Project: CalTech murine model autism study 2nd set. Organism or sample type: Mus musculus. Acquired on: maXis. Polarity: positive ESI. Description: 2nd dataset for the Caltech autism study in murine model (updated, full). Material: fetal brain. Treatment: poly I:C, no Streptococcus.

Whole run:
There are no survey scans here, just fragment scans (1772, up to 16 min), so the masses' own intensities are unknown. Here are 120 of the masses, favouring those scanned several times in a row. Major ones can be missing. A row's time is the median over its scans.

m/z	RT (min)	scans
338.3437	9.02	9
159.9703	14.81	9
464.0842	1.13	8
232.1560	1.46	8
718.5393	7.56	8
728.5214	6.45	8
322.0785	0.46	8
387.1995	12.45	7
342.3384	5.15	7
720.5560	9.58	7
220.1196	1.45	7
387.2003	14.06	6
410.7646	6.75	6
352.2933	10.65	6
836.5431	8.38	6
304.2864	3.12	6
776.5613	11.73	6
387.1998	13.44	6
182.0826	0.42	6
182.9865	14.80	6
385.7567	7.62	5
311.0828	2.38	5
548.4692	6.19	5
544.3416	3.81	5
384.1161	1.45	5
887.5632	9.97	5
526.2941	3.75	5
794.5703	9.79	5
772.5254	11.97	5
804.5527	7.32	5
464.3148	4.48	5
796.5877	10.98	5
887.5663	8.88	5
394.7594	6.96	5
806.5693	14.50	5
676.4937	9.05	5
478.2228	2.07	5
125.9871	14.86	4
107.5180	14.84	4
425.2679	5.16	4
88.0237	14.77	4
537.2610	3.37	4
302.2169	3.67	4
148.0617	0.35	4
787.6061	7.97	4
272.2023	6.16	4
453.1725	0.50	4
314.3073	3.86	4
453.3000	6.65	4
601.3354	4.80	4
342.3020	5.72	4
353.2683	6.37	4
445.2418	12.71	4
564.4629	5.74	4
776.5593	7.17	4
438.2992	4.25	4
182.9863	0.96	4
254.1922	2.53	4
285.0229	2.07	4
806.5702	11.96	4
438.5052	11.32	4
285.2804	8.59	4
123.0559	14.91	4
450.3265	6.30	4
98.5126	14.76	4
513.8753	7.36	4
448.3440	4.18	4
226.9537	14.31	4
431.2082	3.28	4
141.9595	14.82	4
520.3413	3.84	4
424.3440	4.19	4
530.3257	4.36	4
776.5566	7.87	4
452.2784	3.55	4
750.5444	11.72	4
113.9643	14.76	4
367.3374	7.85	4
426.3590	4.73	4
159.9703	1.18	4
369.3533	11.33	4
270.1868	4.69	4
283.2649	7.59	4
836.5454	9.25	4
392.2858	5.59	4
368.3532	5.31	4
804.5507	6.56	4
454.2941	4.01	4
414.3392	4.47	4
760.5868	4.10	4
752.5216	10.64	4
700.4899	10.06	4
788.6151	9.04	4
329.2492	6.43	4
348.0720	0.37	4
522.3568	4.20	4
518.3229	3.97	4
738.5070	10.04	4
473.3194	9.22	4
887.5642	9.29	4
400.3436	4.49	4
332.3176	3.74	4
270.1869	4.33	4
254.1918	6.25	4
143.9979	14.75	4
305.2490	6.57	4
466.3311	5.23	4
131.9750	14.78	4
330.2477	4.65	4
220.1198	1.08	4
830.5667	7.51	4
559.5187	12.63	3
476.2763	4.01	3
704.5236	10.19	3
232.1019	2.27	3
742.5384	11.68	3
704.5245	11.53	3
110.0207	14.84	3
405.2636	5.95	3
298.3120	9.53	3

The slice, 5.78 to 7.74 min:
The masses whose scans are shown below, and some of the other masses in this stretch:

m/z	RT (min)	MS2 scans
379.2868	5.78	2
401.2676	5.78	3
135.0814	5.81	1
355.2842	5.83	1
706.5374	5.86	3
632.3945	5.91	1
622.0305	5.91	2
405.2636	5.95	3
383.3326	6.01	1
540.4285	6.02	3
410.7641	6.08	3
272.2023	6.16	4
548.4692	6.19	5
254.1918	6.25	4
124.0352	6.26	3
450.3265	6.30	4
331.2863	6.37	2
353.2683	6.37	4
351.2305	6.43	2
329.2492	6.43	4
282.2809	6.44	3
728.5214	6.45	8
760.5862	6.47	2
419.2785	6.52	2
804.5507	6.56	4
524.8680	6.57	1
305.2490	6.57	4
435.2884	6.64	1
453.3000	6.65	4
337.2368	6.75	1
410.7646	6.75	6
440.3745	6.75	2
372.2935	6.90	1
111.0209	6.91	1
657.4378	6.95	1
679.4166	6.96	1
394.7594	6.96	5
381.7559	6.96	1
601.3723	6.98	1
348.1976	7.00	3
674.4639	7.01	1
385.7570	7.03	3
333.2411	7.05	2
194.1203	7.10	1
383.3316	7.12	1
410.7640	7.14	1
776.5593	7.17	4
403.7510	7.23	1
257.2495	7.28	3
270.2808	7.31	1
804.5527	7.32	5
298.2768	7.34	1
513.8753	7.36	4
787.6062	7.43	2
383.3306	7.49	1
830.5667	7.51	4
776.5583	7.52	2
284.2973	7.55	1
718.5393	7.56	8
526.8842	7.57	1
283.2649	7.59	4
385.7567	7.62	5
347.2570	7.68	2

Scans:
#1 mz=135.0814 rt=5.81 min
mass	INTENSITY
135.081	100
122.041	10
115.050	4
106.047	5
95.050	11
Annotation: Tentative composition C9H11O+.

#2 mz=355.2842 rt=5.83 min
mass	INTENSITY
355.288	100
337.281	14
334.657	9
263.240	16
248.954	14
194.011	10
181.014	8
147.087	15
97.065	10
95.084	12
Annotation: Tentative composition C21H39O4+.

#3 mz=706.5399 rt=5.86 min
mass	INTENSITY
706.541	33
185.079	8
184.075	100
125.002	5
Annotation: phosphatidylcholine; PC 30:0; C38H76NO8P; [M+H]+.
Fragment ions: 706.541 = C38H77NO8P+ precursor | 125.002 = C2H6O4P+

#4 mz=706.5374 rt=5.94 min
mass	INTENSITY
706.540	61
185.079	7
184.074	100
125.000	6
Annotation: [M+H]+ of PC 30:0, C38H76NO8P (rule-based lipid annotation).
Fragment ions: 706.540 = C38H77NO8P+ precursor | 184.074 = C5H15NO4P+ | 125.000 = C2H6O4P+

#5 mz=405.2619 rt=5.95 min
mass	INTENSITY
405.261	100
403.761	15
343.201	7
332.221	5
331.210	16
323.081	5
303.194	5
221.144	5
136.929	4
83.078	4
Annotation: Tentative composition C24H37O5+. A better scan would help confirm this.

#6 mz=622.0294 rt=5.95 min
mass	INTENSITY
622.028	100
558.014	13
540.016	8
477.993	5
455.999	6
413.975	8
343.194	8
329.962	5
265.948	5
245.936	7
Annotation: Mass differences fit CH2O2 + H2O to 558.014.

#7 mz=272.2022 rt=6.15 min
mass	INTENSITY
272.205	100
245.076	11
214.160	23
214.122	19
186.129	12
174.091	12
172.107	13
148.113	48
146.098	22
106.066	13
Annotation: Tentative composition C18H26NO+.
Fragment ions: 272.205 = C18H26NO+ precursor | 214.160 = C15H20N+ (C3H6O lost) | 214.122 = C14H16NO+ (C4H10 lost) | 186.129 = C13H16N+ (C5H10O lost) | 174.091 = C11H12NO+ (C7H14 lost) | 148.113 = C10H14N+ | 146.098 = C10H12N+ | 106.066 = C7H8N+

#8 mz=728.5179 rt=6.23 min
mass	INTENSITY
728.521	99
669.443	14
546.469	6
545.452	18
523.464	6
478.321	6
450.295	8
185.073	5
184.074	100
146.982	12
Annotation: A weak lead: PC 32:3, C40H74NO8P, [M+H]+.
Fragment ions: 728.521 = C40H75NO8P+ precursor | 184.074 = C5H15NO4P+

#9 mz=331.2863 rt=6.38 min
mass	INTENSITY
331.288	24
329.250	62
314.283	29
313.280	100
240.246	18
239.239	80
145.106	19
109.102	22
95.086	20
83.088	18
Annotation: Ion formula C19H39O4+; adduct and structure open.

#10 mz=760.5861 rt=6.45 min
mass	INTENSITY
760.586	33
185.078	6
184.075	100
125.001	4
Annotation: Likely formula C42H82NO8P ([M+H]+, ion C42H83NO8P+). A better scan would help confirm this.

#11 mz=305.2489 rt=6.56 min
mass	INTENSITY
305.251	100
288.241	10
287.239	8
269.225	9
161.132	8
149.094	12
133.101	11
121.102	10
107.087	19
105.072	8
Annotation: Ion formula C20H33O2+; adduct and structure open.
Fragment ions: 305.251 = C20H33O2+ precursor | 287.239 = C20H31O+ (H2O lost) | 269.225 = C20H29+ (2 H2O lost) | 161.132 = C12H17+ | 133.101 = C10H13+ | 121.102 = C9H13+ | 107.087 = C8H11+ | 105.072 = C8H9+

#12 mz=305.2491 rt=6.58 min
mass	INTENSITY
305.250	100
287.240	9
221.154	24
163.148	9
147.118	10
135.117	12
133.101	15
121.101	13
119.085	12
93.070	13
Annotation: Tentative: FA 20:4 (C20H32O2, [M+H]+).
Fragment ions: 305.250 = C20H33O2+ precursor | 287.240 = C20H31O+ (H2O lost) | 221.154 = C14H21O2+ (C6H12 lost) | 163.148 = C12H19+ | 147.118 = C11H15+ | 135.117 = C10H15+ | 133.101 = C10H13+ | 121.101 = C9H13+ | 119.085 = C9H11+ | 93.070 = C7H9+

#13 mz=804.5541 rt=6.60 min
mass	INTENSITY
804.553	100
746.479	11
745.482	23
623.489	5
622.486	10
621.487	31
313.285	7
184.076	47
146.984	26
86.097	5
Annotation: Ion formula C44H80NNaO8P+; adduct and structure open. Likely class: Glycerophospholipids.
Fragment ions: 804.553 = C44H80NNaO8P+ precursor | 746.479 = C40H70NNaO8P+ (C4H10 lost) | 745.482 = C41H71NaO8P+ (C3H9N lost) | 86.097 = C5H12N+

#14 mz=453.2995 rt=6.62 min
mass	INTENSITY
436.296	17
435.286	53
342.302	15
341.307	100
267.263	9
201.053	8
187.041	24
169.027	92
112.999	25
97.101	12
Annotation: Likely CCCCCCCCCCCCCCCCCC(=O)OCC(O)COP(=O)(O)OC or a close isomer (C22H45O7P, [M+H]+). Likely class: Glycerophospholipids.
Fragment ions: 435.286 = C22H44O6P+ (H2O lost) | 341.307 = C21H41O3+ | 201.053 = C5H14O6P+ | 169.027 = C4H10O5P+ | 112.999 = CH6O4P+ | 97.101 = C7H13+

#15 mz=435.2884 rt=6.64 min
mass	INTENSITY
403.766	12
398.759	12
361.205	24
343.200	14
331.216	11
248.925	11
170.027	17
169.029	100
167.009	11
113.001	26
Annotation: Elutes with scan 14, and together they fit one molecule, C22H45O7P, as [M+H]+ there and [M+H-H2O]+ here. The ion is then C22H44O6P+.

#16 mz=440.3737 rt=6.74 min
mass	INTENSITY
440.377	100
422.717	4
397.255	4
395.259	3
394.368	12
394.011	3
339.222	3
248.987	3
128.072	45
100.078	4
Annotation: Tentative composition C26H50NO4+.
Fragment ions: 440.377 = C26H50NO4+ precursor | 394.368 = C25H48NO2+ (CH2O2 lost) | 128.072 = C6H10NO2+ | 100.078 = C5H10NO+

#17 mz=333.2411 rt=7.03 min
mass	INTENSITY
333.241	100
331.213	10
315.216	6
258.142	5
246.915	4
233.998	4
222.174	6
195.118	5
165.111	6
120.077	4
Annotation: Tentative composition C19H34NaO3+. This ion alone may not settle the call.

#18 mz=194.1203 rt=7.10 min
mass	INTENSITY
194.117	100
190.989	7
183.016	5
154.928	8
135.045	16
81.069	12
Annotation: Tentative composition C11H16NO2+. A better scan would help confirm this.
Fragment ions: 194.117 = C11H16NO2+ precursor | 135.045 = C8H7O2+ (C3H9N lost) | 81.069 = C6H9+

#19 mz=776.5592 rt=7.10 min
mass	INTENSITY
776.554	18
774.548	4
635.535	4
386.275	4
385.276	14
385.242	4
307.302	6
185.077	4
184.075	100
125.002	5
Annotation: Ion formula C45H79NO7P+; adduct and structure open. Likely class: Glycerophospholipids.
Fragment ions: 307.302 = C21H39O+ | 125.002 = C2H6O4P+

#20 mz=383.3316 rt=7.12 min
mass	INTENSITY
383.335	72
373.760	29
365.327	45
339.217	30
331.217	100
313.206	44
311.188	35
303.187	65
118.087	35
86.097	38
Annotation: Fragments with one fitting formula: 118.087 C5H12NO2+, 86.097 C5H12N+. Commonly read as 86.097 (leucine or isoleucine immonium), though other structures fit.

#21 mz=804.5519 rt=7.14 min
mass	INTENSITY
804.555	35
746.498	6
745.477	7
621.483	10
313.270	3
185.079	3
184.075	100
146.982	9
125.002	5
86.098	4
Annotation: [M+H]+ of PC 38:7, C46H78NO8P.
Fragment ions: 804.555 = C46H79NO8P+ precursor | 745.477 = C43H70O8P+ (C3H9N lost) | 125.002 = C2H6O4P+

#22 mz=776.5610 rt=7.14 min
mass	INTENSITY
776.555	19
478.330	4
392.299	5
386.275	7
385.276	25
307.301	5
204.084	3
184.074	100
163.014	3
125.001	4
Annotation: Ion formula C45H79NO7P+; adduct and structure open. Likely class: Glycerophospholipids.
Fragment ions: 776.555 = C45H79NO7P+ precursor | 478.330 = C24H49NO6P+ | 307.301 = C21H39O+ | 184.074 = C5H15NO4P+ | 125.001 = C2H6O4P+

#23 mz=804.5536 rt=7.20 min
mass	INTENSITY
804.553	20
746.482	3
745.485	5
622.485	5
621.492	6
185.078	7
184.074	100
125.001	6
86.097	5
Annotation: [M+H]+ of PC 38:7, C46H78NO8P.
Fragment ions: 804.553 = C46H79NO8P+ precursor | 745.485 = C43H70O8P+ (C3H9N lost) | 184.074 = C5H15NO4P+ | 125.001 = C2H6O4P+ | 86.097 = C5H12N+

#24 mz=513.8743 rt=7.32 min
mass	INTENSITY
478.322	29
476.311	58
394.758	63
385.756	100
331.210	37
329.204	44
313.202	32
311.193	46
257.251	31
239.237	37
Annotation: Unassigned.

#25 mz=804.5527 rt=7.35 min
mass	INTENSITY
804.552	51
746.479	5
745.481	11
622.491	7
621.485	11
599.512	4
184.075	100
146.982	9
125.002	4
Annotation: Ion formula C44H80NNaO8P+; adduct and structure open. Likely class: Glycerophospholipids.
Fragment ions: 804.552 = C44H80NNaO8P+ precursor | 746.479 = C40H70NNaO8P+ (C4H10 lost) | 745.481 = C41H71NaO8P+ (C3H9N lost) | 146.982 = C2H5NaO4P+

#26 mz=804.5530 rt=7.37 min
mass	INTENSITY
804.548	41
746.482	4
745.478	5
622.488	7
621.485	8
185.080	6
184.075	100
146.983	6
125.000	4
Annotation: [M+H]+ of PC 38:7, C46H78NO8P.
Fragment ions: 745.478 = C43H70O8P+ (C3H9N lost) | 146.983 = C4H4O4P+ | 125.000 = C2H6O4P+

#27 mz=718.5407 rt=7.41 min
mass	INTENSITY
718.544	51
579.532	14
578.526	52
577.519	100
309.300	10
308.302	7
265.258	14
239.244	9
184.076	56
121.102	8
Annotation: Ion formula C39H77NO8P+; adduct and structure open. Likely class: Glycerophospholipids.
Fragment ions: 718.544 = C39H77NO8P+ precursor | 578.526 = C33H73NO4P+ | 577.519 = C37H69O4+ | 121.102 = C9H13+

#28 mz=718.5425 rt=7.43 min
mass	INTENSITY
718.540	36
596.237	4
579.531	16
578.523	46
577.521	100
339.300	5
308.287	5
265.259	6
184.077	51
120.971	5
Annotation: Ion formula C39H77NO8P+; adduct and structure open. Likely class: Glycerophospholipids.
Fragment ions: 718.540 = C39H77NO8P+ precursor | 577.521 = C37H69O4+ | 184.077 = C12H10NO+

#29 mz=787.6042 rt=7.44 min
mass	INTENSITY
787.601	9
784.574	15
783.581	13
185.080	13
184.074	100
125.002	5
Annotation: Tentative composition C44H85NO8P+. The selected precursor is its M+1 isotope peak.

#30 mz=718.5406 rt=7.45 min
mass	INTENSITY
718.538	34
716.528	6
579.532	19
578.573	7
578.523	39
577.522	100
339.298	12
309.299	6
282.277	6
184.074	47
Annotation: Ion formula C39H77NO8P+; adduct and structure open. Likely class: Glycerophospholipids.
Fragment ions: 718.538 = C39H77NO8P+ precursor | 577.522 = C37H69O4+ | 184.074 = C5H15NO4P+

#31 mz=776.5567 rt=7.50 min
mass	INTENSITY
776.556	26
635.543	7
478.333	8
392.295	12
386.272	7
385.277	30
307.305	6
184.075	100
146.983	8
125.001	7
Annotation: Ion formula C45H79NO7P+; adduct and structure open. Likely class: Glycerophospholipids.
Fragment ions: 776.556 = C45H79NO7P+ precursor | 635.543 = C43H71O3+ | 478.333 = C24H49NO6P+ | 307.305 = C21H39O+ | 146.983 = C4H4O4P+ | 125.001 = C2H6O4P+

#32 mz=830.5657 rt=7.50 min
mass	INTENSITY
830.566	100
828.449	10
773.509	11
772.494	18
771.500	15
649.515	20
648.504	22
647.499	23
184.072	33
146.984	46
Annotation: A weak lead: PC O-38:6;O, C46H82NO8P, [M+Na]+.
Fragment ions: 830.566 = C46H82NNaO8P+ precursor | 773.509 = C43H75NaO8P+ (C3H7N lost) | 772.494 = C42H72NNaO8P+ (C4H10 lost) | 771.500 = C43H73NaO8P+ (C3H9N lost)

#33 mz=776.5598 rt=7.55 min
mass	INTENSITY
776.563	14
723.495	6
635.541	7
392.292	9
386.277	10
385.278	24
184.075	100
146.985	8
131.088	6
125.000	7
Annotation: Ion formula C45H79NO7P+; adduct and structure open.
Fragment ions: 776.563 = C45H79NO7P+ precursor | 392.292 = C20H43NO4P+ | 146.985 = C4H4O4P+ | 131.088 = C10H11+ | 125.000 = C2H6O4P+

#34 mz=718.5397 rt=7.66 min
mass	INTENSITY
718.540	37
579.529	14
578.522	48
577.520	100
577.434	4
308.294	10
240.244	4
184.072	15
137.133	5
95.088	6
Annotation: Ion formula C39H77NO8P+; adduct and structure open. Likely class: Glycerophospholipids.
Fragment ions: 718.540 = C39H77NO8P+ precursor | 577.520 = C37H69O4+ | 308.294 = C20H38NO+ | 137.133 = C10H17+

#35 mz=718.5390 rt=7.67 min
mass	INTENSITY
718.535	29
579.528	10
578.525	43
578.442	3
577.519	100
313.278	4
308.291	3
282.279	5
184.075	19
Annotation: Ion formula C39H77NO8P+; adduct and structure open. Likely class: Glycerophospholipids.
Fragment ions: 718.535 = C39H77NO8P+ precursor | 577.519 = C37H69O4+ | 282.279 = C18H36NO+

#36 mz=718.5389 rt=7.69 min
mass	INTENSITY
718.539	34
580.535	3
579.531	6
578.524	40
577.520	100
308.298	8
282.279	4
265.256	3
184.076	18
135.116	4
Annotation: Ion formula C39H77NO8P+; adduct and structure open.
Fragment ions: 718.539 = C39H77NO8P+ precursor | 577.520 = C37H69O4+ | 308.298 = C20H38NO+ | 282.279 = C18H36NO+ | 135.116 = C10H15+

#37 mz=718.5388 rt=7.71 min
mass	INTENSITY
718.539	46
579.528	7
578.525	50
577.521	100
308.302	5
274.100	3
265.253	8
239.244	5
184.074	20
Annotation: Ion formula C39H77NO8P+; adduct and structure open. Likely class: Glycerophospholipids.
Fragment ions: 718.539 = C39H77NO8P+ precursor | 578.525 = C33H73NO4P+ | 577.521 = C37H69O4+ | 265.253 = C18H33O+ | 184.074 = C5H15NO4P+

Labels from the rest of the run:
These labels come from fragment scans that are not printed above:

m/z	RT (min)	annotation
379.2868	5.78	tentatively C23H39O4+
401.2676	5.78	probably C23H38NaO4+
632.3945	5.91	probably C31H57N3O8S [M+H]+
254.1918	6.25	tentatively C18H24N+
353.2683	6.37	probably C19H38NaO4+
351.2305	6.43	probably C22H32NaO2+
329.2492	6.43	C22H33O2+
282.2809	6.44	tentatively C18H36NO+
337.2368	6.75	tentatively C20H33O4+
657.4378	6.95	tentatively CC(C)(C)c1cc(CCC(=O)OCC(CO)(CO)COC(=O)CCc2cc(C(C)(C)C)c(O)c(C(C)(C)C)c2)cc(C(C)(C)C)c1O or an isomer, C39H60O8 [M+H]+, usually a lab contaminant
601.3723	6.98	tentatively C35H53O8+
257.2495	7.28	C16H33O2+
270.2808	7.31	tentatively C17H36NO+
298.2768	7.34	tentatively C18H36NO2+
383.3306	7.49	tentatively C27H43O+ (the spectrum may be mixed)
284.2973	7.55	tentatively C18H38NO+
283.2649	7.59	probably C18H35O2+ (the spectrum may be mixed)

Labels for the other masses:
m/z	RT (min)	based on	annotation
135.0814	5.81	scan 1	tentatively C9H11O+
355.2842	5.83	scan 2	tentatively C21H39O4+
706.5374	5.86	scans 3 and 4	PC 30:0, C38H76NO8P [M+H]+
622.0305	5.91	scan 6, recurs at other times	not assigned (perhaps background, or a peak's tail)
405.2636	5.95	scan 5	tentatively C24H37O5+
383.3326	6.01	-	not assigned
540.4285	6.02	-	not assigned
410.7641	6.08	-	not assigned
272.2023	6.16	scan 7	tentatively C18H26NO+
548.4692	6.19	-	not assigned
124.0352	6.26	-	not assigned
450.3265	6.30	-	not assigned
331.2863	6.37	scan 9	probably C19H39O4+
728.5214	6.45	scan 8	tentatively PC 32:3, C40H74NO8P [M+H]+
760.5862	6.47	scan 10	probably C42H82NO8P [M+H]+
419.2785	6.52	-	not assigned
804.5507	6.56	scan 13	C44H80NNaO8P+
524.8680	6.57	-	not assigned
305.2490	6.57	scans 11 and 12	tentatively FA 20:4 or an isomer, C20H32O2 [M+H]+
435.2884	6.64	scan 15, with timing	probably [M+H-H2O]+ of the molecule that gives 453.3000 (likely CCCCCCCCCCCCCCCCCC(=O)OCC(O)COP(=O)(O)OC or an isomer)
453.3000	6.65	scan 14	likely CCCCCCCCCCCCCCCCCC(=O)OCC(O)COP(=O)(O)OC or an isomer, C22H45O7P [M+H]+
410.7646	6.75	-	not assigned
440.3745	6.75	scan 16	tentatively C26H50NO4+
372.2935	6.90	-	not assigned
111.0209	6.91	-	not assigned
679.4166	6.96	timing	probably [M+Na]+ of the molecule that gives 657.4378 (C39H60O8), usually a lab contaminant
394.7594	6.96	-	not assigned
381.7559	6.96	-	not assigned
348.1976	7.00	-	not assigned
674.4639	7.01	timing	probably [M+NH4]+ of the molecule that gives 657.4378 (C39H60O8), usually a lab contaminant
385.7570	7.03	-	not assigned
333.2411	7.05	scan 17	tentatively C19H34NaO3+
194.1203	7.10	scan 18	tentatively C11H16NO2+
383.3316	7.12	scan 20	not assigned
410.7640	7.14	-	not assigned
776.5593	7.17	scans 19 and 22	C45H79NO7P+
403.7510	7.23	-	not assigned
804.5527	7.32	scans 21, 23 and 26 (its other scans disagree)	PC 38:7, C46H78NO8P [M+H]+
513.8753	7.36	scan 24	not assigned
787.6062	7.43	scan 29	perhaps an isotope peak of C44H85NO8P+
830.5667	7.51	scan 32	tentatively PC O-38:6;O, C46H82NO8P [M+Na]+
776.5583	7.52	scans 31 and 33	C45H79NO7P+
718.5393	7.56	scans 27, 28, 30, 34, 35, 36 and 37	C39H77NO8P+
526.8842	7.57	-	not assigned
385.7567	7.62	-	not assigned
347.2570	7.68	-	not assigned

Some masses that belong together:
- At 6.65 min, 2 masses probably come from one molecule, likely CCCCCCCCCCCCCCCCCC(=O)OCC(O)COP(=O)(O)OC or an isomer (C22H45O7P): 453.3000 [M+H]+ and 435.2884 [M+H-H2O]+.
- At 6.95 min, 3 masses probably come from one molecule, tentatively CC(C)(C)c1cc(CCC(=O)OCC(CO)(CO)COC(=O)CCc2cc(C(C)(C)C)c(O)c(C(C)(C)C)c2)cc(C(C)(C)C)c1O or an isomer (C39H60O8), usually a lab contaminant: 657.4378 [M+H]+, 679.4166 [M+Na]+ and 674.4639 [M+NH4]+.